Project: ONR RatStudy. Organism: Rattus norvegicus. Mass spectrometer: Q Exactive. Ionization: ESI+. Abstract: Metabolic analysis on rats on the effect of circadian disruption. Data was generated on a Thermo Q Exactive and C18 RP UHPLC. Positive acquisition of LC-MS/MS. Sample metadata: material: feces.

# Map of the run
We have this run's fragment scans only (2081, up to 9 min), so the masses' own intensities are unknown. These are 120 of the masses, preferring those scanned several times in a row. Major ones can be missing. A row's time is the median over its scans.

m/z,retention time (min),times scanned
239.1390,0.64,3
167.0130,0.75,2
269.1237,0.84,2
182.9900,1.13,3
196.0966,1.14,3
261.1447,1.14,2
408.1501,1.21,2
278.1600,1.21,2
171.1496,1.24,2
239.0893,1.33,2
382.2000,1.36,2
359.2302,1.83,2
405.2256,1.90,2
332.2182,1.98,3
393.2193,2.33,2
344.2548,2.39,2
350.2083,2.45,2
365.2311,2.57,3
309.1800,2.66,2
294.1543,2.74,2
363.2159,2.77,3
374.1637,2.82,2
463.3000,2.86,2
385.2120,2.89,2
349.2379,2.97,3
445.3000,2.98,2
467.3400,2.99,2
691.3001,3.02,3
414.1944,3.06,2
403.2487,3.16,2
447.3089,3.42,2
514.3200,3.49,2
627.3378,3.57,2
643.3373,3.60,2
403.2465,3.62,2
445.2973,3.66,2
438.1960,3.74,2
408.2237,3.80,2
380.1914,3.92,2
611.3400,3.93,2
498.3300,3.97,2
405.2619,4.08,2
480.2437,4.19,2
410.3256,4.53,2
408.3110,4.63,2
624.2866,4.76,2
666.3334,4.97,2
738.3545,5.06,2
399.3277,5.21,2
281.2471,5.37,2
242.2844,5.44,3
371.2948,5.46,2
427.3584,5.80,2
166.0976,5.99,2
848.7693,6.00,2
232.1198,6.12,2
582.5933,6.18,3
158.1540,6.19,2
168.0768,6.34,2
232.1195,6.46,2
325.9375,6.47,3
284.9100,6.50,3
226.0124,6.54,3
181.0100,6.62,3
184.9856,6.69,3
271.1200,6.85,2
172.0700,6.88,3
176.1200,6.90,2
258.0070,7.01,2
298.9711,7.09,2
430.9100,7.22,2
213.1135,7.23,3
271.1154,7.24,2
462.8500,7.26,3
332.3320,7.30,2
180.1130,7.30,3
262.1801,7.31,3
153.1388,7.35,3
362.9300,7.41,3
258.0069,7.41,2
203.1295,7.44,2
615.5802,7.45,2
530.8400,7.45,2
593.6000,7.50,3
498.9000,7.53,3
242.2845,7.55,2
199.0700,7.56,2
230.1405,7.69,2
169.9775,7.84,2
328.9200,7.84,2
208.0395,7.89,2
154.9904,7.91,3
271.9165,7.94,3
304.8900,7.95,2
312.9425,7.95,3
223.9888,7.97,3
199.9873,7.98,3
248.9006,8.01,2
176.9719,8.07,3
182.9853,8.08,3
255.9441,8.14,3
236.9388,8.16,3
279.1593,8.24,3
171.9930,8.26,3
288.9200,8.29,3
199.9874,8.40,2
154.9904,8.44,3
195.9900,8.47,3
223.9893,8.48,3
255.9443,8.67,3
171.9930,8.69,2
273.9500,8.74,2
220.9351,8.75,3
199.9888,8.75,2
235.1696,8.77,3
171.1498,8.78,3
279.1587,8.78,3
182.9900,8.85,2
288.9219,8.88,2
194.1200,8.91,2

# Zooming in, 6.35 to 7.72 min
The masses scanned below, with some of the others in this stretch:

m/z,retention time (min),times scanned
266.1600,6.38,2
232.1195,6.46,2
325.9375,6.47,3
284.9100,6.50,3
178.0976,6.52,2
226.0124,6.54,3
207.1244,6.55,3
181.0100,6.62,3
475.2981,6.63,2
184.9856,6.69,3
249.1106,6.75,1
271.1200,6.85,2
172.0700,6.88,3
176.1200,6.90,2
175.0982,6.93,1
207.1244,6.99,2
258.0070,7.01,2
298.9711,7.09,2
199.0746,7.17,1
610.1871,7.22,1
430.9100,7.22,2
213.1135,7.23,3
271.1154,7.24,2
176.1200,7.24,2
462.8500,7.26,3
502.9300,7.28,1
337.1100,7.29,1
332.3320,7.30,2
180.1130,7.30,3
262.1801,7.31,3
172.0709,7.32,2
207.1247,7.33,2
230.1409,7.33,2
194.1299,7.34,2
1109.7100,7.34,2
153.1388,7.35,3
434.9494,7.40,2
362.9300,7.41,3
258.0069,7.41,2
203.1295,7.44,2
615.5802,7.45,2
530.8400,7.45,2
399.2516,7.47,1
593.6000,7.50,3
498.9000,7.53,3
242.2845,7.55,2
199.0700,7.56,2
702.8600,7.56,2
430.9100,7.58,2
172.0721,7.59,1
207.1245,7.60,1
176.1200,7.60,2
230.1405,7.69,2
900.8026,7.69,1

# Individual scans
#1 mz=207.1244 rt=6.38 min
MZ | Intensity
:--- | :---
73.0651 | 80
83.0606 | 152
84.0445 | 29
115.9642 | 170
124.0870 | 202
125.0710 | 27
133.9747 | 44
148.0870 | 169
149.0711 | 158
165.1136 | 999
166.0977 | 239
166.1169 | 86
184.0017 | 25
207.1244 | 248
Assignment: The ion is C10H15N4O+. (p = 0.95).
Peaks:
- 207.1244 C10H15N4O+ (precursor)
- 166.0977 C8H12N3O+ (loss of C2H3N)
- 165.1136 C8H13N4+ (loss of C2H2O)
- 149.0711 C8H9N2O+ (loss of C2H6N2)
- 148.0870 C8H10N3+ (loss of C2H5NO)
- 124.0870 C6H10N3+ (loss of C4H5NO)
- 83.0606 C4H7N2+
- 73.0651 C4H9O+

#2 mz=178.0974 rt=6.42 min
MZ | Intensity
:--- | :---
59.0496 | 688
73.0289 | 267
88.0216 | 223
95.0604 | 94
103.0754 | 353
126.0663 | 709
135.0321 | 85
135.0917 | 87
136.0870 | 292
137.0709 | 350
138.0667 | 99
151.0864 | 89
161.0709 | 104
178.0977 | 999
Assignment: The ion is C9H12N3O+. (p = 0.97).
Peaks:
- 178.0977 C9H12N3O+ (precursor)
- 161.0709 C9H9N2O+ (loss of NH3)
- 151.0864 C8H11N2O+ (loss of HCN)
- 138.0667 C6H8N3O+ (loss of C3H4)
- 137.0709 C7H9N2O+ (loss of C2H3N)
- 136.0870 C7H10N3+ (loss of C2H2O)
- 135.0917 C8H11N2+ (loss of HNCO)
- 126.0663 C5H8N3O+ (loss of C4H4)
- 95.0604 C5H7N2+ (loss of C4H5NO)
- 59.0496 C3H7O+

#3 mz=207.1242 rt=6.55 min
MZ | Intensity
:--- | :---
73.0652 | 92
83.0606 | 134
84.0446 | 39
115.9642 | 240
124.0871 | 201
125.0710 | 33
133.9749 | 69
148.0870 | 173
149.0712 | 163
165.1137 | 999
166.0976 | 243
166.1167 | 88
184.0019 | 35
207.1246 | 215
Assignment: The ion is C10H15N4O+. (p = 0.95).
Peaks:
- 207.1246 C10H15N4O+ (precursor)
- 166.0976 C8H12N3O+ (loss of C2H3N)
- 165.1137 C8H13N4+ (loss of C2H2O)
- 149.0712 C8H9N2O+ (loss of C2H6N2)
- 148.0870 C8H10N3+ (loss of C2H5NO)
- 124.0871 C6H10N3+ (loss of C4H5NO)
- 83.0606 C4H7N2+
- 73.0652 C4H9O+

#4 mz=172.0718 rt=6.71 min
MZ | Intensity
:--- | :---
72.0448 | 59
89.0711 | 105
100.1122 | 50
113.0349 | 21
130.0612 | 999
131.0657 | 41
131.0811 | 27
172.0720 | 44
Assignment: Likely formula C6H9N3O3 ([M+H]+, ion C6H10N3O3+). (p = 0.98).
Peaks:
- 172.0720 C6H10N3O3+ (precursor)
- 130.0612 C4H8N3O2+ (loss of C2H2O)
- 89.0711 C3H9N2O+ (loss of C3HNO2)
- 72.0448 C3H6NO+
Candidates for C6H9N3O3 [M+H]+, with the chance of each:
- CC(=O)NC1CNC(=O)NC1=O (in silico): 9%
- N-(4-methyl-2,5-dioxoimidazolidin-4-yl)acetamide, CC(=O)NC1(C)NC(=O)NC1=O: 8%
- N-[(2,5-dioxoimidazolidin-4-yl)methyl]acetamide, CC(=O)NCC1NC(=O)NC1=O: 7%
- N-(3-methyl-2,5-dioxoimidazolidin-4-yl)acetamide, CC(=O)NC1C(=O)NC(=O)N1C: 5%
- not listed: 71%

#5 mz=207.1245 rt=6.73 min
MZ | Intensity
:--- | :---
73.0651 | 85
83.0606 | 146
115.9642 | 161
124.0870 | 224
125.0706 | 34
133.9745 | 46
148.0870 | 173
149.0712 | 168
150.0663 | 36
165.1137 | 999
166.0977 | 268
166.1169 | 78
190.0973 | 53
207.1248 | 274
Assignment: The ion is C10H15N4O+. (p = 0.95).
Peaks:
- 207.1248 C10H15N4O+ (precursor)
- 190.0973 C10H12N3O+ (loss of NH3)
- 166.0977 C8H12N3O+ (loss of C2H3N)
- 165.1137 C8H13N4+ (loss of C2H2O)
- 149.0712 C8H9N2O+ (loss of C2H6N2)
- 148.0870 C8H10N3+ (loss of C2H5NO)
- 124.0870 C6H10N3+ (loss of C4H5NO)
- 83.0606 C4H7N2+
- 73.0651 C4H9O+

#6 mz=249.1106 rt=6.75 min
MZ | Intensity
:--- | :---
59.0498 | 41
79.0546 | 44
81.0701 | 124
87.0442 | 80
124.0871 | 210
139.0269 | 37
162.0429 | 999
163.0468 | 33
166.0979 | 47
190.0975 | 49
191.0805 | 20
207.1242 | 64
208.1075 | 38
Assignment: By mass alone: 87.0442 C4H7O2+, 81.0701 C6H9+. No confident formula. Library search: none.

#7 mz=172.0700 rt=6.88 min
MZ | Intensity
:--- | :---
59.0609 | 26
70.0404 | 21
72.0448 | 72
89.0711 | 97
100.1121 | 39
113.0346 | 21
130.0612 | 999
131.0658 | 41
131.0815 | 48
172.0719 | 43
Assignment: Likely formula C6H9N3O3 ([M+H]+, ion C6H10N3O3+). (p = 0.91).
Peaks:
- 172.0719 C6H10N3O3+ (precursor)
- 130.0612 C4H8N3O2+ (loss of C2H2O)
- 89.0711 C3H9N2O+ (loss of C3HNO2)
- 72.0448 C3H6NO+

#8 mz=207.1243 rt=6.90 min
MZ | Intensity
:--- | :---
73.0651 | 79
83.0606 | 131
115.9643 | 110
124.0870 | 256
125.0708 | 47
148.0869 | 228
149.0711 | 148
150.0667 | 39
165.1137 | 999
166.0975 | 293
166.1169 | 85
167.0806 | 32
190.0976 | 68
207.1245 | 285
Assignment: Likely formula C10H14N4O ([M+H]+, ion C10H15N4O+). (p = 0.78).
Peaks:
- 207.1245 C10H15N4O+ (precursor)
- 190.0976 C10H12N3O+ (loss of NH3)
- 166.0975 C8H12N3O+ (loss of C2H3N)
- 165.1137 C8H13N4+ (loss of C2H2O)
- 149.0711 C8H9N2O+ (loss of C2H6N2)
- 148.0869 C8H10N3+ (loss of C2H5NO)
- 125.0708 C6H9N2O+ (loss of C4H6N2)
- 124.0870 C6H10N3+ (loss of C4H5NO)
- 83.0606 C4H7N2+
- 73.0651 C4H9O+

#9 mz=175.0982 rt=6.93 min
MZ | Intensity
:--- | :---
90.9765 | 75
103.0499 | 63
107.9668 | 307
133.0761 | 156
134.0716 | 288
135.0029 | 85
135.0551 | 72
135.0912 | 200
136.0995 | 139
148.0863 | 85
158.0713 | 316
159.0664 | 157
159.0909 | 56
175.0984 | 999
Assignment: Tentative composition C9H11N4+. (p = 0.70).
Peaks:
- 175.0984 C9H11N4+ (precursor)
- 159.0664 C8H7N4+ (loss of CH4)
- 158.0713 C9H8N3+ (loss of NH3)
- 148.0863 C8H10N3+ (loss of HCN)
- 135.0912 C8H11N2+ (loss of CN2)
- 134.0716 C7H8N3+ (loss of C2H3N)
- 133.0761 C8H9N2+ (loss of CH2N2)

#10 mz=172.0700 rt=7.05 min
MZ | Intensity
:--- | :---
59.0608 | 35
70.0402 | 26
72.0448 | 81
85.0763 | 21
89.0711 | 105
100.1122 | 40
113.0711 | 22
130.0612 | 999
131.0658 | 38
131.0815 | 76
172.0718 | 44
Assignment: Likely formula C6H9N3O3 ([M+H]+, ion C6H10N3O3+). (p = 0.91).
Peaks:
- 172.0718 C6H10N3O3+ (precursor)
- 130.0612 C4H8N3O2+ (loss of C2H2O)
- 89.0711 C3H9N2O+ (loss of C3HNO2)
- 72.0448 C3H6NO+

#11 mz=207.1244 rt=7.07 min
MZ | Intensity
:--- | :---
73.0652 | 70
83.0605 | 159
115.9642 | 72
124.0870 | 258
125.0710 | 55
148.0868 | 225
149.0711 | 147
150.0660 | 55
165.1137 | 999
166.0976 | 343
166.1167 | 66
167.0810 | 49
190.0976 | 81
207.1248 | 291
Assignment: The ion is C10H15N4O+. (p = 0.95).
Peaks:
- 207.1248 C10H15N4O+ (precursor)
- 190.0976 C10H12N3O+ (loss of NH3)
- 166.0976 C8H12N3O+ (loss of C2H3N)
- 165.1137 C8H13N4+ (loss of C2H2O)
- 150.0660 C7H8N3O+ (loss of C3H7N)
- 149.0711 C8H9N2O+ (loss of C2H6N2)
- 148.0868 C8H10N3+ (loss of C2H5NO)
- 125.0710 C6H9N2O+ (loss of C4H6N2)
- 124.0870 C6H10N3+ (loss of C4H5NO)
- 83.0605 C4H7N2+
- 73.0652 C4H9O+

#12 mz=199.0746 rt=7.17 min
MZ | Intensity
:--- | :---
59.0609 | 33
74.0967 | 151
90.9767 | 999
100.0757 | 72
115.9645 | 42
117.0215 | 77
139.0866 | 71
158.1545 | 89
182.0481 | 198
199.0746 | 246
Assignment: Precursor loses NH3 to 182.0481. By mass alone: 74.0967 C4H12N+. No confident formula. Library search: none.

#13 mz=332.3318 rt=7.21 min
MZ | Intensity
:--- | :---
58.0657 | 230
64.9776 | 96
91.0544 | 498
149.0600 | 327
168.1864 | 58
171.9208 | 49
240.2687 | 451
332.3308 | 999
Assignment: [M]+ of C23H42N: Benzyl-dimethyl-tetradecylammonium, CCCCCCCCCCCCCC[N+](C)(C)Cc1ccccc1, or an isomer much like it. (p = 0.92). Likely class: Benzene and substituted derivatives.
Peaks:
- 332.3308 C23H42N+ (precursor)
- 240.2687 C16H34N+ (loss of C7H8)
- 91.0544 C7H7+
- 58.0657 C3H8N+
Candidates for C23H42N [M]+, with the chance of each:
- Benzyl-dimethyl-tetradecylammonium, CCCCCCCCCCCCCC[N+](C)(C)Cc1ccccc1: 46%
- not listed: 54%

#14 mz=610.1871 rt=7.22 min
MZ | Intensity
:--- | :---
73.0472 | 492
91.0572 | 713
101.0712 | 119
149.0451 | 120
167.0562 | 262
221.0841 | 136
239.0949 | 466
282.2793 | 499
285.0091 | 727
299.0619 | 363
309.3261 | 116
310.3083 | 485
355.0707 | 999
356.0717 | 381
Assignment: Likely siloxane background ion. (p = 0.95)

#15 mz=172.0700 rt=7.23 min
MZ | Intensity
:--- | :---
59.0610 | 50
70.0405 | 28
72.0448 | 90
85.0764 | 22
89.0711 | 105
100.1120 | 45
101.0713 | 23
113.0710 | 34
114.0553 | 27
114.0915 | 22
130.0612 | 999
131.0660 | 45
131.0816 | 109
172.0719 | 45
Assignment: Likely formula C6H9N3O3 ([M+H]+, ion C6H10N3O3+). (p = 0.91).
Peaks:
- 172.0719 C6H10N3O3+ (precursor)
- 130.0612 C4H8N3O2+ (loss of C2H2O)
- 89.0711 C3H9N2O+ (loss of C3HNO2)
- 72.0448 C3H6NO+
- 59.0610 C2H7N2+

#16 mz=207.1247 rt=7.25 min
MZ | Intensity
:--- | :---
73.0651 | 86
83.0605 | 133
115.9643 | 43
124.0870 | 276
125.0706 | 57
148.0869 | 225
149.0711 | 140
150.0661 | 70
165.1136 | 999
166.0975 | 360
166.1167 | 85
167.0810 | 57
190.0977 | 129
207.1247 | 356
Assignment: The ion is C10H15N4O+. (p = 0.95).
Peaks:
- 207.1247 C10H15N4O+ (precursor)
- 190.0977 C10H12N3O+ (loss of NH3)
- 166.0975 C8H12N3O+ (loss of C2H3N)
- 165.1136 C8H13N4+ (loss of C2H2O)
- 150.0661 C7H8N3O+ (loss of C3H7N)
- 149.0711 C8H9N2O+ (loss of C2H6N2)
- 148.0869 C8H10N3+ (loss of C2H5NO)
- 125.0706 C6H9N2O+ (loss of C4H6N2)
- 124.0870 C6H10N3+ (loss of C4H5NO)
- 83.0605 C4H7N2+
- 73.0651 C4H9O+

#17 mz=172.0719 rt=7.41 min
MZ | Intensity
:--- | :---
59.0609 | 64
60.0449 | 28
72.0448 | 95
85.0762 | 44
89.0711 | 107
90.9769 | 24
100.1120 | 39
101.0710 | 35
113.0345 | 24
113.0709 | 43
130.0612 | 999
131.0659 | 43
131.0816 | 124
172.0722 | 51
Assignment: Likely formula C6H9N3O3 ([M+H]+, ion C6H10N3O3+). (p = 0.98).
Peaks:
- 172.0722 C6H10N3O3+ (precursor)
- 130.0612 C4H8N3O2+ (loss of C2H2O)
- 113.0709 C5H9N2O+ (loss of CHNO2)
- 89.0711 C3H9N2O+ (loss of C3HNO2)
- 85.0762 C4H9N2+ (loss of C2HNO3)
- 72.0448 C3H6NO+
- 59.0609 C2H7N2+
Candidates for C6H9N3O3 [M+H]+, with the chance of each:
- CC(=O)NC1CNC(=O)NC1=O (in silico): 9%
- N-(4-methyl-2,5-dioxoimidazolidin-4-yl)acetamide, CC(=O)NC1(C)NC(=O)NC1=O: 8%
- N-[(2,5-dioxoimidazolidin-4-yl)methyl]acetamide, CC(=O)NCC1NC(=O)NC1=O: 7%
- N-(3-methyl-2,5-dioxoimidazolidin-4-yl)acetamide, CC(=O)NC1C(=O)NC(=O)N1C: 5%
- not listed: 71%

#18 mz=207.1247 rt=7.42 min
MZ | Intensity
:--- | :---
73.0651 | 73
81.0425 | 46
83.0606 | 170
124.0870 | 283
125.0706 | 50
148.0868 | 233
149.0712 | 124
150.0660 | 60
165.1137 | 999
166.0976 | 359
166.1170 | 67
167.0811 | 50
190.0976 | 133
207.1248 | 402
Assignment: The ion is C10H15N4O+. (p = 1.00).
Peaks:
- 207.1248 C10H15N4O+ (precursor)
- 190.0976 C10H12N3O+ (loss of NH3)
- 166.0976 C8H12N3O+ (loss of C2H3N)
- 165.1137 C8H13N4+ (loss of C2H2O)
- 150.0660 C7H8N3O+ (loss of C3H7N)
- 149.0712 C8H9N2O+ (loss of C2H6N2)
- 148.0868 C8H10N3+ (loss of C2H5NO)
- 125.0706 C6H9N2O+ (loss of C4H6N2)
- 124.0870 C6H10N3+ (loss of C4H5NO)
- 83.0606 C4H7N2+
- 73.0651 C4H9O+

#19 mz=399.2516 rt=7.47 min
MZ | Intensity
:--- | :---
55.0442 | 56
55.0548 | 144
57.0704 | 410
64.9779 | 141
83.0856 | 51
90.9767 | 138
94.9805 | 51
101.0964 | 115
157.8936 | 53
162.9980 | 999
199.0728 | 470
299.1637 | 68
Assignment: Tentative composition C18H40O7P+. (p = 0.81).
Peaks:
- 299.1637 C12H28O6P+
- 199.0728 C6H16O5P+
- 101.0964 C6H13O+
- 83.0856 C6H11+
- 57.0704 C4H9+
- 55.0548 C4H7+

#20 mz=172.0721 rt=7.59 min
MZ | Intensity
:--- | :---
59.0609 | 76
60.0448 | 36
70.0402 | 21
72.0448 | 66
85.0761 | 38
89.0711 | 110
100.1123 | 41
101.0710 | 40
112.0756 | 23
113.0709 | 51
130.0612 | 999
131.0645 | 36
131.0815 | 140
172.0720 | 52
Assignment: Likely formula C6H9N3O3 ([M+H]+, ion C6H10N3O3+). (p = 0.98).
Peaks:
- 172.0720 C6H10N3O3+ (precursor)
- 130.0612 C4H8N3O2+ (loss of C2H2O)
- 113.0709 C5H9N2O+ (loss of CHNO2)
- 89.0711 C3H9N2O+ (loss of C3HNO2)
- 72.0448 C3H6NO+
- 59.0609 C2H7N2+
Candidates for C6H9N3O3 [M+H]+, with the chance of each:
- CC(=O)NC1CNC(=O)NC1=O (in silico): 9%
- N-(4-methyl-2,5-dioxoimidazolidin-4-yl)acetamide, CC(=O)NC1(C)NC(=O)NC1=O: 8%
- N-[(2,5-dioxoimidazolidin-4-yl)methyl]acetamide, CC(=O)NCC1NC(=O)NC1=O: 7%
- N-(3-methyl-2,5-dioxoimidazolidin-4-yl)acetamide, CC(=O)NC1C(=O)NC(=O)N1C: 5%
- not listed: 71%

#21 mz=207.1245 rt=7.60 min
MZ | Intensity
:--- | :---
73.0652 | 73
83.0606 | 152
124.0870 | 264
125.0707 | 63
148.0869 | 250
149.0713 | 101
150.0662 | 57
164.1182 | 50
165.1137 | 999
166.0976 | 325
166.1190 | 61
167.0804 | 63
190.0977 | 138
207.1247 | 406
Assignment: The ion is C10H15N4O+. (p = 1.00).
Peaks:
- 207.1247 C10H15N4O+ (precursor)
- 190.0977 C10H12N3O+ (loss of NH3)
- 166.0976 C8H12N3O+ (loss of C2H3N)
- 165.1137 C8H13N4+ (loss of C2H2O)
- 164.1182 C9H14N3+ (loss of HNCO)
- 150.0662 C7H8N3O+ (loss of C3H7N)
- 149.0713 C8H9N2O+ (loss of C2H6N2)
- 148.0869 C8H10N3+ (loss of C2H5NO)
- 125.0707 C6H9N2O+ (loss of C4H6N2)
- 124.0870 C6H10N3+ (loss of C4H5NO)
- 83.0606 C4H7N2+
- 73.0652 C4H9O+

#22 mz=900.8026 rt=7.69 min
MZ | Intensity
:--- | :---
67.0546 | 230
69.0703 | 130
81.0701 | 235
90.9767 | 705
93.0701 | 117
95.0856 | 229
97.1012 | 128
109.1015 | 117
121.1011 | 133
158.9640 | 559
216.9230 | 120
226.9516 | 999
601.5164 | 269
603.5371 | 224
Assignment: triacylglycerol; TG 54:4; C57H102O6; [M+NH4]+.
Peaks:
- 603.5371 C39H71O4+
- 601.5164 C39H69O4+
- 121.1011 C9H13+
- 109.1015 C8H13+
- 97.1012 C7H13+
- 95.0856 C7H11+
- 93.0701 C7H9+
- 81.0701 C6H9+
- 69.0703 C5H9+
- 67.0546 C5H7+

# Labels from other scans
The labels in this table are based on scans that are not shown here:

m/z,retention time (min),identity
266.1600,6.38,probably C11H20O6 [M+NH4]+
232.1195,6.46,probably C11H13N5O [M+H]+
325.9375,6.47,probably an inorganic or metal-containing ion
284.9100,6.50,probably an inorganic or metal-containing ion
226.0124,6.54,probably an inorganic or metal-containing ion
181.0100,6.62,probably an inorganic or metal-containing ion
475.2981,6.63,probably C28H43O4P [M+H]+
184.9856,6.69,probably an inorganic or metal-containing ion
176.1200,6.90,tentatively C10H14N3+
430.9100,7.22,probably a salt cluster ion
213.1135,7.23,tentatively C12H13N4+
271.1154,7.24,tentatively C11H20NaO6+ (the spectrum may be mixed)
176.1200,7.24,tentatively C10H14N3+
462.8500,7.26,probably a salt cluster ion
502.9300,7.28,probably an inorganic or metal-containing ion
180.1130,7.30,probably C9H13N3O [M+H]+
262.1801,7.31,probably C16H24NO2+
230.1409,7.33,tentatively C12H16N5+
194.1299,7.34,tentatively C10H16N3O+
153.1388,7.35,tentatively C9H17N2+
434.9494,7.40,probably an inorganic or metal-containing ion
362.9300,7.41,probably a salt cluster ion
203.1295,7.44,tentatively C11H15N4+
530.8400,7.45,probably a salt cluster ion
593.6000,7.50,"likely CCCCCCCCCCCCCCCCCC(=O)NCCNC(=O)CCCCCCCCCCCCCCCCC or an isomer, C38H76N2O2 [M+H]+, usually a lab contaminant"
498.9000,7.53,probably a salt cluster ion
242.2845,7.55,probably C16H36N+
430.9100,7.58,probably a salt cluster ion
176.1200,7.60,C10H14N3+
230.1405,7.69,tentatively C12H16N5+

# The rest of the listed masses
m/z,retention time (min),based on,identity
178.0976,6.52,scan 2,C9H12N3O+
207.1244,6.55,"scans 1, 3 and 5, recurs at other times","C10H15N4O+ (perhaps background, or a peak's tail)"
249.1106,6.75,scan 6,unlabelled
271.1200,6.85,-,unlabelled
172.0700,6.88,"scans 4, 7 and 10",probably C6H9N3O3 [M+H]+
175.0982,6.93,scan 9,tentatively C9H11N4+
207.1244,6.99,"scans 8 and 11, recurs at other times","probably C10H14N4O [M+H]+ (perhaps background, or a peak's tail)"
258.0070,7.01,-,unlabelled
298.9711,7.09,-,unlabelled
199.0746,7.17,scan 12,unlabelled
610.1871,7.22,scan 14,probably a siloxane background ion
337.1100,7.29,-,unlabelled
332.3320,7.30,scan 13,"Benzyl-dimethyl-tetradecylammonium or an isomer, C23H42N [M]+, usually a lab contaminant"
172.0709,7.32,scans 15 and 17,probably C6H9N3O3 [M+H]+
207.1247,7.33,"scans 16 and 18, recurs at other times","C10H15N4O+ (perhaps background, or a peak's tail)"
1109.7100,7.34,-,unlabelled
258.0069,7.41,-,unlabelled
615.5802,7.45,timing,"probably [M+Na]+ of the molecule that gives 593.6000 (C38H76N2O2), usually a lab contaminant"
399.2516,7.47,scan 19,tentatively C18H40O7P+
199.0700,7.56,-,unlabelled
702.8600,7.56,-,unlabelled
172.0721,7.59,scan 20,probably C6H9N3O3 [M+H]+
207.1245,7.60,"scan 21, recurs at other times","C10H15N4O+ (perhaps background, or a peak's tail)"
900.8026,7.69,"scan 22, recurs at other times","TG 54:4, C57H102O6 [M+NH4]+ (perhaps background, or a peak's tail)"

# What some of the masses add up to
- At 7.50 min, 2 masses probably come from one molecule, likely CCCCCCCCCCCCCCCCCC(=O)NCCNC(=O)CCCCCCCCCCCCCCCCC or an isomer (C38H76N2O2), usually a lab contaminant: 593.6000 [M+H]+ and 615.5802 [M+Na]+.